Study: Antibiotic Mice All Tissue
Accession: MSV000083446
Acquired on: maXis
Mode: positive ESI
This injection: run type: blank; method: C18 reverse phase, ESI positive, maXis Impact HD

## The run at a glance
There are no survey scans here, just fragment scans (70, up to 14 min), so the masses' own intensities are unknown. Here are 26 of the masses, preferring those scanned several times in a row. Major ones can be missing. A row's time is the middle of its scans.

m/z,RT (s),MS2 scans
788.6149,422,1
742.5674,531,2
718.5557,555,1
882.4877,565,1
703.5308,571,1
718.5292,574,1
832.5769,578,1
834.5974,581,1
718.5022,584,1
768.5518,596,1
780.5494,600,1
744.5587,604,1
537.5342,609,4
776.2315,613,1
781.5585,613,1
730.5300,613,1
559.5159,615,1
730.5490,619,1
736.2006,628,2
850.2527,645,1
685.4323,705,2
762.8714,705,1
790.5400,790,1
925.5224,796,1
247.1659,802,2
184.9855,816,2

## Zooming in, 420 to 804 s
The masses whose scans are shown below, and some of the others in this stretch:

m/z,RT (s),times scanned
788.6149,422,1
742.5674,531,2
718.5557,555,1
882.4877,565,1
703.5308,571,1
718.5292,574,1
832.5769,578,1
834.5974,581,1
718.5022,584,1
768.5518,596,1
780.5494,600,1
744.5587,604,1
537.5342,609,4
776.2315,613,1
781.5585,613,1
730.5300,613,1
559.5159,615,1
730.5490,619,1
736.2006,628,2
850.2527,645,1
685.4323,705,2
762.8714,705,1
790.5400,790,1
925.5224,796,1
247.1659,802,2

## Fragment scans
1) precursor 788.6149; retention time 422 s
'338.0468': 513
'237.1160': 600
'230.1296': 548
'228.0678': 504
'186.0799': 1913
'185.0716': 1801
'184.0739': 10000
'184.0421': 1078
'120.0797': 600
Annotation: [M+H]+ of PC 36:1, C44H86NO8P (rule-based lipid annotation). Sum composition; the individual chains are not resolved.
Fragment ions:
120.0797 = C8H10N+

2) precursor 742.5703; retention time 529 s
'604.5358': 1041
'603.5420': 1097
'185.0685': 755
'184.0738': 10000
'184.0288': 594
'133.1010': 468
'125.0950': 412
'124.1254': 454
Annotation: Level 3: PC O-34:3 | C42H80NO7P | [M+H]+. Only the total of carbons and double bonds is known.
Fragment ions:
125.0950 = C8H13O+
133.1010 = C10H13+
184.0738 = C5H15NO4P+

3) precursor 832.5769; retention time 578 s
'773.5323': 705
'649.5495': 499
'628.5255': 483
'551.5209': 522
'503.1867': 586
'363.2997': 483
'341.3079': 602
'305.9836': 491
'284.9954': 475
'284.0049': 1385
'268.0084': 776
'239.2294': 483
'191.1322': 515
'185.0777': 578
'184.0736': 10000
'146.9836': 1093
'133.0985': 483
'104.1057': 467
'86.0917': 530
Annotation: C48H83NO8P+; most likely C48H82NO8P as [M+H]+. No structure assigned. A better scan would help confirm this.
Fragment ions:
104.1057 = C5H14NO+
146.9836 = C4H4O4P+
184.0736 = C5H15NO4P+
363.2997 = C20H44O3P+
551.5209 = C39H67O+

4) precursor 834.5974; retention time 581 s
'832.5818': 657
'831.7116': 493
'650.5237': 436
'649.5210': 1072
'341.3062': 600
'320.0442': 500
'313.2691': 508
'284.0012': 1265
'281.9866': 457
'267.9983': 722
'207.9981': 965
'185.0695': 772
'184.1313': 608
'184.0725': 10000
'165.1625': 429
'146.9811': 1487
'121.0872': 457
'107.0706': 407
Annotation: C48H85NO8P+; most likely C48H84NO8P as [M+H]+. No structure assigned. Class: Glycerophospholipids.
Fragment ions:
107.0706 = C4H11O3+
165.1625 = C12H21+
184.0725 = C5H15NO4P+
267.9983 = C10H7NO6P+
341.3062 = C21H41O3+

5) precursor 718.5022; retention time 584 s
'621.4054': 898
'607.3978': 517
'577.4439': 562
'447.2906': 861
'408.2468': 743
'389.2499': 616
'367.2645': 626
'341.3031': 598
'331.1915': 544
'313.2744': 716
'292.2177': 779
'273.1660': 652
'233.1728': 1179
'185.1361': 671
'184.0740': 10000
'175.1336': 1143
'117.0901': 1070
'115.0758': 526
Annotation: C38H73NO9P+; most likely C38H74NO10P as [M+H-H2O]+. No structure assigned. Class: Glycerophospholipids.
Fragment ions:
115.0758 = C6H11O2+
117.0901 = C6H13O2+
175.1336 = C9H19O3+
233.1728 = C12H25O4+
313.2744 = C19H37O3+
331.1915 = C20H27O4+
341.3031 = C21H41O3+
367.2645 = C25H35O2+
408.2468 = C19H39NO6P+
577.4439 = C35H61O6+
607.3978 = C31H60O9P+

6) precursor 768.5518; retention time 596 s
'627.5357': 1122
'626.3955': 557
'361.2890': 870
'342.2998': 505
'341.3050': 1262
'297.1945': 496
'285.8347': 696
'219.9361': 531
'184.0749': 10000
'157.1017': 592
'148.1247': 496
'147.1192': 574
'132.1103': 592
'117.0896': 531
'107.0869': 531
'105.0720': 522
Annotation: The ion is C43H79NO8P+. Class: Glycerophospholipids.
Fragment ions:
117.0896 = C6H13O2+
157.1017 = C12H13+
184.0749 = C12H10NO+
341.3050 = C21H41O3+
342.2998 = C20H40NO3+
361.2890 = C27H37+
627.5357 = C41H71O4+

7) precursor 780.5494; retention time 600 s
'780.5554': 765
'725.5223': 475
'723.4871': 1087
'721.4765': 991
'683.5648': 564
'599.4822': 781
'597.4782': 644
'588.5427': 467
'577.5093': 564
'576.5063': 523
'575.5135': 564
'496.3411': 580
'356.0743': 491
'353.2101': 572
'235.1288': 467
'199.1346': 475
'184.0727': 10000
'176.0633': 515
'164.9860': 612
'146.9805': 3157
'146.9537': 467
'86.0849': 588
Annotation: Probably PC 36:5, C44H78NO8P, as [M+H]+.
Fragment ions:
184.0727 = C5H15NO4P+
496.3411 = C24H51NO7P+
576.5063 = C33H71NO4P+
683.5648 = C44H75O5+ loss of H4NO3P
721.4765 = C41H70O8P+ loss of C3H9N
723.4871 = C40H70NO8P+•
780.5554 = C44H79NO8P+ precursor

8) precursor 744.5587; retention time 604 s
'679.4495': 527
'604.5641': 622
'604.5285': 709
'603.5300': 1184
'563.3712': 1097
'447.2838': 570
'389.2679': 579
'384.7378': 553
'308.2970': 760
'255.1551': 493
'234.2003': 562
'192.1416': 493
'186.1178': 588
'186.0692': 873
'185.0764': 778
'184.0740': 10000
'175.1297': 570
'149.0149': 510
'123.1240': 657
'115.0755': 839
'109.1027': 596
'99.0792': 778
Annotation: Best ion formula, uncertain: C41H79NO8P+.
Fragment ions:
99.0792 = C6H11O+
115.0755 = C6H11O2+
389.2679 = C24H37O4+
447.2838 = C23H44O6P+
563.3712 = C29H56O8P+
603.5300 = C39H71O4+
604.5285 = C38H70NO4+
604.5641 = C39H74NO3+

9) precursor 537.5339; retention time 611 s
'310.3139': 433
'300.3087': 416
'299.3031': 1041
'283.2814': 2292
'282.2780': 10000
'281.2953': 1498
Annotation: Tentatively N-[2-(hexadecanoylamino)ethyl]hexadecanamide, CCCCCCCCCCCCCCCC(=O)NCCNC(=O)CCCCCCCCCCCCCCC or a related isomer (C34H68N2O2, [M+H]+). Class: Fatty Acyls.
Fragment ions:
281.2953 = C18H37N2+
282.2780 = C18H36NO+
299.3031 = C18H39N2O+

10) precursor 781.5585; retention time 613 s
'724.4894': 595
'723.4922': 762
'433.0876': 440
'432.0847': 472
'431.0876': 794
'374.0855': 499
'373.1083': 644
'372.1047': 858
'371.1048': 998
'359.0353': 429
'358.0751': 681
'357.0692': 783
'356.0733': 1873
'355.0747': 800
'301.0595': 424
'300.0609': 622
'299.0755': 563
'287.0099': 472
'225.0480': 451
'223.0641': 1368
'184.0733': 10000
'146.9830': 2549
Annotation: Probably PC 36:5, C44H78NO8P, as [M+H]+. What was isolated is the M+1 isotope of that ion.

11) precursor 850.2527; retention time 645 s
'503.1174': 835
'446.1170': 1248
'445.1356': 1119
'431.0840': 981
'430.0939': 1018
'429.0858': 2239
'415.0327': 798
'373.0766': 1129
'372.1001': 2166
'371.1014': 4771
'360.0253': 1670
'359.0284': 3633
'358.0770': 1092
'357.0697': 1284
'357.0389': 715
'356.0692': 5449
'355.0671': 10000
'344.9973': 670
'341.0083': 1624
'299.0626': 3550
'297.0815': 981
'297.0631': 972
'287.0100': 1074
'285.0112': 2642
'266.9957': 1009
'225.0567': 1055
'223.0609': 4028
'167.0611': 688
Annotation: Reads as siloxane background ion. A better scan would help confirm this.

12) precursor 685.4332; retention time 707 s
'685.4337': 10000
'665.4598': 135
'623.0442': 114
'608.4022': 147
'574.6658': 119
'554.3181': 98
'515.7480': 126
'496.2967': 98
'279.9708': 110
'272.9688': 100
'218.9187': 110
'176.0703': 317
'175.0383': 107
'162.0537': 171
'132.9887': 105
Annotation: Best ion formula, uncertain: C42H63NaO4P+. This ion alone may not settle the call.

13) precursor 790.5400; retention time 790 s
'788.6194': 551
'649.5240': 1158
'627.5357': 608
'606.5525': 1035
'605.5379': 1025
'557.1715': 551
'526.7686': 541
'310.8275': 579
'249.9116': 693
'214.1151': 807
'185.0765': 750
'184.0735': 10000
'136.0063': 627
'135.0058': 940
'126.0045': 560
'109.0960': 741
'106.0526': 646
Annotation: The ion is C45H77NO8P+. Class: Glycerophospholipids.
Fragment ions:
184.0735 = C5H15NO4P+
627.5357 = C41H71O4+

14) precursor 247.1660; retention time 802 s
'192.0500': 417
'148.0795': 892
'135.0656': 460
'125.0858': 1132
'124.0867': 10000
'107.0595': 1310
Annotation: The ion is C12H19N6+.
Fragment ions:
107.0595 = C6H7N2+
124.0867 = C6H10N3+
135.0656 = C6H7N4+

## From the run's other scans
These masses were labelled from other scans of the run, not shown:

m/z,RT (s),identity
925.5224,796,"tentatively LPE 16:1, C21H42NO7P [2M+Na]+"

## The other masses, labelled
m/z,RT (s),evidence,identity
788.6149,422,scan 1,"PC 36:1, C44H86NO8P [M+H]+"
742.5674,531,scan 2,"PC O-34:3, C42H80NO7P [M+H]+"
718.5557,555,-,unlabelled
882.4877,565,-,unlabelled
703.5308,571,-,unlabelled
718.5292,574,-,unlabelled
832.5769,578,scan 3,probably C48H82NO8P [M+H]+
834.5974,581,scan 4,probably C48H84NO8P [M+H]+
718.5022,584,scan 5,probably C38H74NO10P [M+H-H2O]+
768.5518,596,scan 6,C43H79NO8P+
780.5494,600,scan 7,"likely PC 36:5, C44H78NO8P [M+H]+"
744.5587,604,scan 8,tentatively C41H79NO8P+
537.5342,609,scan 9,"tentatively N-[2-(hexadecanoylamino)ethyl]hexadecanamide or an isomer, C34H68N2O2 [M+H]+, usually a lab contaminant"
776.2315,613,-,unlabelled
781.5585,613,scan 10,perhaps an isotope peak of C44H79NO8P+
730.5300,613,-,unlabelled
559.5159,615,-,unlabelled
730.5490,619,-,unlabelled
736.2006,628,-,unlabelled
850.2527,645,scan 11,probably a siloxane background ion
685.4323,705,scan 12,tentatively C42H63NaO4P+
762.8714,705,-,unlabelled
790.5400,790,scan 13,C45H77NO8P+
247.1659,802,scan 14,C12H19N6+